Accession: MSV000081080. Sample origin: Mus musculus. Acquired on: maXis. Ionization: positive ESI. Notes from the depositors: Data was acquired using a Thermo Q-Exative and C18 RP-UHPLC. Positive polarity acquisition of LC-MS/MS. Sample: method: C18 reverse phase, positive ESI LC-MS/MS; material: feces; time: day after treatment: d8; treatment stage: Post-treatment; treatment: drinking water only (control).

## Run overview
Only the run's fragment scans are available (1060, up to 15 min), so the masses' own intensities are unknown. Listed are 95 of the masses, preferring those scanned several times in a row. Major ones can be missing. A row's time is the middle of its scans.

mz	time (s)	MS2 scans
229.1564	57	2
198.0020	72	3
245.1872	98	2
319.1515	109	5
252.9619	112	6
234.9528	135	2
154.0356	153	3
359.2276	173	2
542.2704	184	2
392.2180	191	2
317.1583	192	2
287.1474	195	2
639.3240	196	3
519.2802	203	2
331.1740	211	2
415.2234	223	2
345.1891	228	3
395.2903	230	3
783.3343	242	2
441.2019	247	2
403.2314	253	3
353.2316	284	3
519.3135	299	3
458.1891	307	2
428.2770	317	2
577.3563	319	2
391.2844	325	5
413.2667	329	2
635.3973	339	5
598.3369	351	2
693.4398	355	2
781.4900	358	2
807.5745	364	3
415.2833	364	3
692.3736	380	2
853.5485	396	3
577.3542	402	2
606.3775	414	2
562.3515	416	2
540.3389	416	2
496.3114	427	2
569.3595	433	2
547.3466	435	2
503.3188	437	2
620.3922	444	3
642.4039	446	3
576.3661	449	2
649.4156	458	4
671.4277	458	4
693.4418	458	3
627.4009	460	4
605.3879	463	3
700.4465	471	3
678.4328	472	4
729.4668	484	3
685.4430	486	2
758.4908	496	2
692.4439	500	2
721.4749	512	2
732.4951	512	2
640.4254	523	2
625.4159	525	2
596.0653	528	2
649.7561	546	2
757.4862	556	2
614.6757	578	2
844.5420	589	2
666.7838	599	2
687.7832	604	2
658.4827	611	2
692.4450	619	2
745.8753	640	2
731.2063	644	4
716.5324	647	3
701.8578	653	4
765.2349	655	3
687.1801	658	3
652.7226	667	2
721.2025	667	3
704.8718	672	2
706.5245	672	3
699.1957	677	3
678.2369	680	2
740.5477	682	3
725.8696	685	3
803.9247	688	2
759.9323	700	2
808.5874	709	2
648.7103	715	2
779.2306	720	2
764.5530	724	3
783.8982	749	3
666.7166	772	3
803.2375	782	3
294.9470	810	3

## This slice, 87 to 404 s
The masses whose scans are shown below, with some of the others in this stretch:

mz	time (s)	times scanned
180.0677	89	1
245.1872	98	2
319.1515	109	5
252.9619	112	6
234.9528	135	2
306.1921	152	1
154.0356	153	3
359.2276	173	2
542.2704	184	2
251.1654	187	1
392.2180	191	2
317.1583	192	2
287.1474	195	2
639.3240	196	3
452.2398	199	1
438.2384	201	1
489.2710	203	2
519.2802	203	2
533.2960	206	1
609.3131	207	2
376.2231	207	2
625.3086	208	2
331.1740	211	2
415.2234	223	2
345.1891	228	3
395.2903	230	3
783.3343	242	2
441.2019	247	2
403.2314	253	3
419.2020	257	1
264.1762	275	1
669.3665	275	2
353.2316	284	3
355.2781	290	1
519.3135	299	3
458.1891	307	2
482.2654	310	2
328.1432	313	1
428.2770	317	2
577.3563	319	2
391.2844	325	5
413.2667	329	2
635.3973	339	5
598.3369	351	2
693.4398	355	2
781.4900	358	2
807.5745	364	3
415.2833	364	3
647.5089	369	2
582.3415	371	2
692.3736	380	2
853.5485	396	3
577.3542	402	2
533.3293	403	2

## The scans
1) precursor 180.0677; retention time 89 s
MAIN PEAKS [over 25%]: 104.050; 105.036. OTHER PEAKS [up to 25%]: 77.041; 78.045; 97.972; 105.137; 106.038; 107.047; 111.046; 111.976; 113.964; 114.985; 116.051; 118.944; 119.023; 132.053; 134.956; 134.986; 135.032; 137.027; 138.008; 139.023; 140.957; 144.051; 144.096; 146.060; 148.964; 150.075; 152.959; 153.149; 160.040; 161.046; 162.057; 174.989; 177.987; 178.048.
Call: Best ion formula, uncertain: C9H10NO3+. Some main peaks are unassigned, so the spectrum may be mixed.

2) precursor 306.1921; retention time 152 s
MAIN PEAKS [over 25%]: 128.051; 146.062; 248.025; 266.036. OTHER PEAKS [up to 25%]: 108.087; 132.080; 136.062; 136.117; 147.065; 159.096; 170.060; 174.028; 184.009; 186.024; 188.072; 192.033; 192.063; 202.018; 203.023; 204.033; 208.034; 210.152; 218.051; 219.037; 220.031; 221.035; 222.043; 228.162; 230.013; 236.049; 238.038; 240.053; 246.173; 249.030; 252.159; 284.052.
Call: Losses from the precursor: C2H4O2 to 246.173. No confident formula. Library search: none.

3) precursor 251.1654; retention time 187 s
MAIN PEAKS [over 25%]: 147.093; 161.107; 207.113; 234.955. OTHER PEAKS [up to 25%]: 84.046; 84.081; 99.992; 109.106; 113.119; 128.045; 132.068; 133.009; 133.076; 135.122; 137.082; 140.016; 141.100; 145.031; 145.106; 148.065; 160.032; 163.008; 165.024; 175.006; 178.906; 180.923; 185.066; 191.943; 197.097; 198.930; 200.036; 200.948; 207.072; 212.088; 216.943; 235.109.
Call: Low-mass fragments fit 84.081 C5H10N+. No confident formula. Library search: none.

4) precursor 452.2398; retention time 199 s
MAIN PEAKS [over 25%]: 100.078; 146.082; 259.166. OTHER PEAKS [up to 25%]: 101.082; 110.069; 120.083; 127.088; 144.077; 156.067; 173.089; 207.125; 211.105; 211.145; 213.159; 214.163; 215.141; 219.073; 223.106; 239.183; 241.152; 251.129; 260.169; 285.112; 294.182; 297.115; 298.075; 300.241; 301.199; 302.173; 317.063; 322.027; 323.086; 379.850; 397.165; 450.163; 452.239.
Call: Best ion formula, uncertain: C22H34N3O7+. A better scan would help confirm this.
Peak assignments:
  100.078: C5H10NO+
  120.083: C8H10N+
  127.088: C6H11N2O+
  144.077: C5H10N3O2+
  146.082: C6H12NO3+
  156.067: C7H10NO3+
  207.125: C9H19O5+
  211.145: C11H19N2O2+
  213.159: C11H21N2O2+
  215.141: C10H19N2O3+
  239.183: C18H23+
  251.129: C14H19O4+
  259.166: C12H23N2O4+
  285.112: C12H17N2O6+
  294.182: C15H24N3O3+
  302.173: C13H24N3O5+
  323.086: C14H15N2O7+
  452.239: C22H34N3O7+ precursor

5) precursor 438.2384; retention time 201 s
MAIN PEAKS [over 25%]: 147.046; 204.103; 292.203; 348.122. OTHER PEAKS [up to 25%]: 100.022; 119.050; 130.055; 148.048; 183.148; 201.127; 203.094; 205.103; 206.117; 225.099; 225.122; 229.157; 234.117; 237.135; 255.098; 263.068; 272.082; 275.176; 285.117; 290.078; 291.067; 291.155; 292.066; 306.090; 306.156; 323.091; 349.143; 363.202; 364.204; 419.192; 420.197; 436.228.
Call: Likely Dicoumaroyl Spermidine, O=C(C=Cc1ccc(O)cc1)NCCCCNCCCNC(=O)C=Cc1ccc(O)cc1 (C25H31N3O4, [M+H]+).
Chance of each structure for C25H31N3O4 [M+H]+:
  Dicoumaroyl Spermidine, O=C(C=Cc1ccc(O)cc1)NCCCCNCCCNC(=O)C=Cc1ccc(O)cc1, p=0.78
  other, p=0.22
Peak assignments:
  119.050: C8H7O+
  147.046: C9H7O2+ coumaroyl acylium
  204.103: C12H14NO2+
  205.103: C16H13+
  229.157: C11H21N2O3+
  275.176: C16H23N2O2+
  285.117: C17H17O4+
  292.203: C16H26N3O2+
  349.143: C22H21O4+ (loss of C3H11N3)
  363.202: C24H27O3+ (loss of CH5N3O)
  364.204: C22H26N3O2+ (loss of C3H6O2)

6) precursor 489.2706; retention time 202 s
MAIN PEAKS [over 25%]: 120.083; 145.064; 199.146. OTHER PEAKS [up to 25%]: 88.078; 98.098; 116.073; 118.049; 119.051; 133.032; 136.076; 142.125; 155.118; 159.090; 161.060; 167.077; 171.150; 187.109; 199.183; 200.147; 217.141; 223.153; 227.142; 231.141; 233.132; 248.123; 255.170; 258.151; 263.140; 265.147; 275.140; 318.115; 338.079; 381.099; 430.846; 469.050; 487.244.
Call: Best ion formula, uncertain: C25H37N4O6+.
Peak assignments:
  88.078: C4H10NO+
  98.098: C6H12N+
  116.073: C5H10NO2+
  119.051: C8H7O+
  120.083: C8H10N+
  136.076: C8H10NO+
  142.125: C8H16NO+
  145.064: C5H9N2O3+
  155.118: C8H15N2O+
  159.090: C5H11N4O2+
  171.150: C9H19N2O+
  187.109: C8H15N2O3+
  199.146: C10H19N2O2+
  199.183: C11H23N2O+
  227.142: C11H19N2O3+
  231.141: C15H19O2+
  248.123: C9H18N3O5+
  258.151: C16H20NO2+

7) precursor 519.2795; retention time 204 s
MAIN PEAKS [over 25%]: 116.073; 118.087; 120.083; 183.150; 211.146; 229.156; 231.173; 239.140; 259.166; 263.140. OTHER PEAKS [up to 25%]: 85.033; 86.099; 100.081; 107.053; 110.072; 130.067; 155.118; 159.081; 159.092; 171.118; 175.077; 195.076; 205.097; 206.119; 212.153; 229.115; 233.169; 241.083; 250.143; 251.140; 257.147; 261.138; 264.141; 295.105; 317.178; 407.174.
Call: Likely formula C26H38N4O7 ([M+H]+, ion C26H39N4O7+). A better scan would help confirm this.
Peak assignments:
  110.072: C5H8N3+
  118.087: C5H12NO2+
  120.083: C8H10N+
  130.067: C9H8N+
  155.118: C8H15N2O+
  159.081: C11H11O+
  159.092: C10H11N2+
  171.118: C13H15+
  175.077: C11H11O2+
  183.150: C10H19N2O+
  195.076: C9H11N2O3+
  205.097: C11H13N2O2+
  206.119: C12H16NO2+
  211.146: C11H19N2O2+
  229.115: C5H17N4O6+
  229.156: C11H21N2O3+
  233.169: C14H21N2O+
  241.083: C10H13N2O5+
  251.140: C13H19N2O3+
  257.147: C7H21N4O6+
  259.166: C12H23N2O4+
  263.140: C14H19N2O3+
  295.105: C12H15N4O5+
  317.178: C19H25O4+

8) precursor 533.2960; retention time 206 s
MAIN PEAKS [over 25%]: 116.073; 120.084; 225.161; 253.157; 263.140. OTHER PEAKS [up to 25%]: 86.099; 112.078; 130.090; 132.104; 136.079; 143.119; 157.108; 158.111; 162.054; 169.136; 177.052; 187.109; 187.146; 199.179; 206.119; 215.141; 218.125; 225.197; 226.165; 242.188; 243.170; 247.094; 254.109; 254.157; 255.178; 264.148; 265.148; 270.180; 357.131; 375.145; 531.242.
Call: Likely formula C27H40N4O7 ([M+H]+, ion C27H41N4O7+). A better scan would help confirm this.
Peak assignments:
  112.078: C6H10NO+
  116.073: C5H10NO2+
  132.104: C6H14NO2+
  143.119: C7H15N2O+
  157.108: C6H13N4O+
  169.136: C9H17N2O+
  177.052: C5H9N2O5+
  187.109: C8H15N2O3+
  187.146: C9H19N2O2+
  206.119: C12H16NO2+
  215.141: C10H19N2O3+
  225.161: C12H21N2O2+
  225.197: C13H25N2O+
  242.188: C12H24N3O2+
  243.170: C12H23N2O3+
  247.094: C9H15N2O6+
  253.157: C13H21N2O3+
  254.157: C17H20NO+
  255.178: C18H23O+
  264.148: C11H22NO6+
  270.180: C13H24N3O3+
  375.145: C20H23O7+

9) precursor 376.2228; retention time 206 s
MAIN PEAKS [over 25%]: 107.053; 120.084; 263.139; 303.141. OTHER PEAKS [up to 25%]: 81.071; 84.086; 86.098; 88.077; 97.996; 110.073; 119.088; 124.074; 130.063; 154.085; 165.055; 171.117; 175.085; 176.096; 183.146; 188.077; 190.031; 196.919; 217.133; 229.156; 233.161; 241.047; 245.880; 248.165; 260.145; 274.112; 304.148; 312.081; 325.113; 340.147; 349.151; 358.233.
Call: Best ion formula, uncertain: C20H30N3O4+. A better scan would help confirm this.

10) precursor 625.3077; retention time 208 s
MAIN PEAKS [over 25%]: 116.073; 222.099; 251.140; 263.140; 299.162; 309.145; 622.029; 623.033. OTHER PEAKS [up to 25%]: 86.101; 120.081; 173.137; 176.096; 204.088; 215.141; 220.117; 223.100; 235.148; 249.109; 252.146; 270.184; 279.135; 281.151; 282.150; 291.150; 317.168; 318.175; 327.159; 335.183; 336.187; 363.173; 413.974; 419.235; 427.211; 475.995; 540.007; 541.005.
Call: Best ion formula, uncertain: C29H45N4O11+. A better scan would help confirm this.
Peak assignments:
  116.073: C5H10NO2+
  120.081: C8H10N+
  204.088: C8H14NO5+
  215.141: C10H19N2O3+
  222.099: C8H16NO6+
  249.109: C9H17N2O6+
  251.140: C13H19N2O3+
  270.184: C13H24N3O3+
  282.150: C18H20NO2+

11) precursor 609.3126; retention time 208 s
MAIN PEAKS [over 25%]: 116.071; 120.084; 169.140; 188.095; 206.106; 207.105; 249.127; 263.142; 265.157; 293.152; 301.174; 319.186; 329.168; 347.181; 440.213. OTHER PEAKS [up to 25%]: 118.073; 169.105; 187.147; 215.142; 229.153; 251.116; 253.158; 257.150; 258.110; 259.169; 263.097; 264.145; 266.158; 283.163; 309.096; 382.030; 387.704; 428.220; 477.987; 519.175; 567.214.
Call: Likely formula C29H44N4O10 ([M+H]+, ion C29H45N4O10+). A better scan would help confirm this.
Peak assignments:
  116.071: C5H10NO2+
  120.084: C8H10N+
  187.147: C9H19N2O2+
  207.105: C12H15O3+
  258.110: C10H16N3O5+
  263.142: C14H19N2O3+
  265.157: C14H21N2O3+
  283.163: C9H23N4O6+
  293.152: C15H21N2O4+
  428.220: C23H30N3O5+

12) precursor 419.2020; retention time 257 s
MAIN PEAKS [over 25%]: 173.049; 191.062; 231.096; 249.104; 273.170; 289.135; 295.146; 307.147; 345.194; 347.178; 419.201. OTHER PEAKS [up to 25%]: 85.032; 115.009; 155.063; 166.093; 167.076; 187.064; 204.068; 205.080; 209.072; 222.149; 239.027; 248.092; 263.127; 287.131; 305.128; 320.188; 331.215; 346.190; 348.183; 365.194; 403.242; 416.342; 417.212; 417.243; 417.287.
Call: Ranked ion formulas (unconfirmed): C22H31N2O4S+ 0.11. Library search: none.

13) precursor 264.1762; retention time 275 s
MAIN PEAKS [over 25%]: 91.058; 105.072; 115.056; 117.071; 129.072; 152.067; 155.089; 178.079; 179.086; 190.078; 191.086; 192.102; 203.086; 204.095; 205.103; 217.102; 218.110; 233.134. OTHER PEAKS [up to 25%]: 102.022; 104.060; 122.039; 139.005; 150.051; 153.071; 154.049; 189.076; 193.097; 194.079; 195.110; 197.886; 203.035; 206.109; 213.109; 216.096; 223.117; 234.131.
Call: Likely Nortriptyline, CNCCC=C1c2ccccc2CCc2ccccc21 (C19H21N, [M+H]+). Likely class: Dibenzocycloheptenes.
Chance of each structure for C19H21N [M+H]+:
  Nortriptyline, CNCCC=C1c2ccccc2CCc2ccccc21, p=0.72
  CNCCC=C1C=CC2=C(CCC=C2)c2ccccc21, p=0.09
  other, p=0.19
Peak assignments:
  105.072: C8H9+
  115.056: C9H7+
  117.071: C9H9+
  129.072: C10H9+
  153.071: C12H9+
  179.086: C14H11+ (loss of C5H11N)
  191.086: C15H11+ (loss of C4H11N)
  205.103: C16H13+ (loss of C3H9N)
  233.134: C18H17+ (loss of CH5N)
  234.131: C17H16N+ (loss of C2H6)

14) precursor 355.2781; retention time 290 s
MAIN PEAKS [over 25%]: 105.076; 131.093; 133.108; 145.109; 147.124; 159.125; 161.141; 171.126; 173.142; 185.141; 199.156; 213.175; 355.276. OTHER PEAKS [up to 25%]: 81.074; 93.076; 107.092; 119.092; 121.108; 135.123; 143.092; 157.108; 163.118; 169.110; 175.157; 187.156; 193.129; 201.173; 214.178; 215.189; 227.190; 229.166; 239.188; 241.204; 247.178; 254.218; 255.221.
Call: Low-mass fragments fit 161.141 C6H17N4O+. No confident formula. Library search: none.

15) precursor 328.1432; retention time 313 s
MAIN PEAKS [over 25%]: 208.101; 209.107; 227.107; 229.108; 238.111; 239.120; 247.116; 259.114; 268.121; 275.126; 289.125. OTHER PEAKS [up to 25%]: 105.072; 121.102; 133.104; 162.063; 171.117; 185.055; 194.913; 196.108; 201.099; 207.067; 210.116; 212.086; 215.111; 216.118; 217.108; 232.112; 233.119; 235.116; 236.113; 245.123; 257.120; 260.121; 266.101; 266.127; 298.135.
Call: Losses from the precursor: CH2O to 298.135, C2H4O2 to 268.121. No confident formula. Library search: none.

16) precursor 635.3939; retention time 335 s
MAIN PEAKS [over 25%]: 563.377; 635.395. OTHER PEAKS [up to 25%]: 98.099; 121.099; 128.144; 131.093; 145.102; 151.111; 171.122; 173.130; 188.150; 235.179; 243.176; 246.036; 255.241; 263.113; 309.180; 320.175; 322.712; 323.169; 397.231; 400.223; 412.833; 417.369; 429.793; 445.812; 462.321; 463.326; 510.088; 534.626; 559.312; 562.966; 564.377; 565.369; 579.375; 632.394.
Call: Low-mass fragments fit 128.144 C8H18N+, 98.099 C6H12N+. No confident formula. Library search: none.

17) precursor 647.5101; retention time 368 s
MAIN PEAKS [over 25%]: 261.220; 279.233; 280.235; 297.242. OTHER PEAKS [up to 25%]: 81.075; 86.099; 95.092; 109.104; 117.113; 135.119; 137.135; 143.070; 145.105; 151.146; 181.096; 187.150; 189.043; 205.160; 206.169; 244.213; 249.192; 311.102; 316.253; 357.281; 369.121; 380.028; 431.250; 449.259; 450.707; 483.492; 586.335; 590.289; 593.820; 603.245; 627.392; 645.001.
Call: Best ion formula, uncertain: C36H71O9+. A better scan would help confirm this. Some main peaks are unassigned, so the spectrum may be mixed.

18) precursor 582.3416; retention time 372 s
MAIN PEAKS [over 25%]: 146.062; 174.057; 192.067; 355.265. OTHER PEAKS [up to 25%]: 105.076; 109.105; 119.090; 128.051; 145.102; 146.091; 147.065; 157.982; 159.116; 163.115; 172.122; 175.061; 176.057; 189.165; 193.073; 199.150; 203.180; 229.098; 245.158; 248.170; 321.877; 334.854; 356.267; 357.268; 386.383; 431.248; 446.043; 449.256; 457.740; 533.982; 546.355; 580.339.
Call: Likely formula C34H47NO7 ([M+H]+, ion C34H48NO7+). Likely class: Steroids and steroid derivatives. A better scan would help confirm this.
Chance of each structure for C34H47NO7 [M+H]+:
  CC(CCC(=O)O)C1CCC2C3C(O)CC4CC(OC(=O)CC5C(=O)Nc6ccccc65)CCC4(C)C3CC(O)C12C (in silico), p=0.13
  other, p=0.87
Peak assignments:
  145.102: C11H13+
  146.062: C9H8NO+
  174.057: C10H8NO2+
  176.057: C6H10NO5+
  189.165: C14H21+
  192.067: C10H10NO3+
  199.150: C15H19+
  203.180: C15H23+
  245.158: C16H21O2+
  355.265: C24H35O2+
  431.248: C25H35O6+

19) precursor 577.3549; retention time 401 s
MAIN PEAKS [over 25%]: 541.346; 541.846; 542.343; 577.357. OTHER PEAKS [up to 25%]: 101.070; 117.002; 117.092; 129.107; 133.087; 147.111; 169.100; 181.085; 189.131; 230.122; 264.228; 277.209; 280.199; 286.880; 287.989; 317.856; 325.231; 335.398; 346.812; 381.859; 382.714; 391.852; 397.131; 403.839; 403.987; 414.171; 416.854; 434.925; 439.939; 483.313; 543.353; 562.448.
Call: Composition C40H46N2Na+; not identified further. This ion alone may not settle the call. Some main peaks are unassigned, so the spectrum may be mixed.

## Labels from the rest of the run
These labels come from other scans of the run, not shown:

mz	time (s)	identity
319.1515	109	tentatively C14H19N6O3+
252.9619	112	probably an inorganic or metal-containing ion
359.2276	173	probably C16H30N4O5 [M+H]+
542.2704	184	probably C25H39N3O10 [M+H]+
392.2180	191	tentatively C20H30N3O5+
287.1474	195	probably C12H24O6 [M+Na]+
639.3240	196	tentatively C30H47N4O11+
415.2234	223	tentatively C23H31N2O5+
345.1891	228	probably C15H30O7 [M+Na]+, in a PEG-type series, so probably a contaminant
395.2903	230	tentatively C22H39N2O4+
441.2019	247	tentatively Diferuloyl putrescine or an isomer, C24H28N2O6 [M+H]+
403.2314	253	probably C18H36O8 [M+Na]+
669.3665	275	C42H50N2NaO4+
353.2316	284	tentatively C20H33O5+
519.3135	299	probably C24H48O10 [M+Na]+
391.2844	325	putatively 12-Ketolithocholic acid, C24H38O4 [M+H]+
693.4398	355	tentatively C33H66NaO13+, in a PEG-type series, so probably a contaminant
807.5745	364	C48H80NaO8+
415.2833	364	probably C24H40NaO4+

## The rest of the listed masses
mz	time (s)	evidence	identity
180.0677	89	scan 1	tentatively C9H10NO3+ (the spectrum may be mixed)
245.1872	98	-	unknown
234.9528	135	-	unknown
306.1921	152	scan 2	unknown
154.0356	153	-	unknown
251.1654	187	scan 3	unknown
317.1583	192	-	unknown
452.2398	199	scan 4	tentatively C22H34N3O7+
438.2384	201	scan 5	likely Dicoumaroyl Spermidine, C25H31N3O4 [M+H]+
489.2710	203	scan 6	tentatively C25H37N4O6+
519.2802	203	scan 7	probably C26H38N4O7 [M+H]+
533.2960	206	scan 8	probably C27H40N4O7 [M+H]+
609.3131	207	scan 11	probably C29H44N4O10 [M+H]+
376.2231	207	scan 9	tentatively C20H30N3O4+
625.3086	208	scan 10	tentatively C29H45N4O11+
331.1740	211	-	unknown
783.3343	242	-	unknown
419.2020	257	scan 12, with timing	probably [M+K]+ of the molecule that gives 403.2314 (C18H36O8)
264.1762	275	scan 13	likely Nortriptyline, C19H21N [M+H]+
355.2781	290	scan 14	unknown
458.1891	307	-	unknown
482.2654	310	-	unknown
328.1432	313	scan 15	unknown
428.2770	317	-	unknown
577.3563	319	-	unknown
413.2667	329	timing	probably [M+Na]+ of the molecule that gives 391.2844 (putatively 12-Ketolithocholic acid)
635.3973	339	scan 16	unknown
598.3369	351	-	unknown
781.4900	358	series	probably a PEG-type polymer or detergent, in a series 44.026 Da apart in neutral mass
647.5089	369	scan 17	tentatively C36H71O9+ (the spectrum may be mixed)
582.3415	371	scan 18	probably C34H47NO7 [M+H]+
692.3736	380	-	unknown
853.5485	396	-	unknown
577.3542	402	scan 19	probably C40H46N2Na+ (the spectrum may be mixed)
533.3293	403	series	probably a PEG-type polymer or detergent, in a series 44.026 Da apart in neutral mass

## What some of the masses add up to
- At 253 s, 2 masses probably come from one molecule, C18H36O8: 403.2314 [M+Na]+ and 419.2020 [M+K]+.
- At 325 s, 2 masses probably come from one molecule, putatively 12-Ketolithocholic acid (C24H38O4): 391.2844 [M+H]+ and 413.2667 [M+Na]+.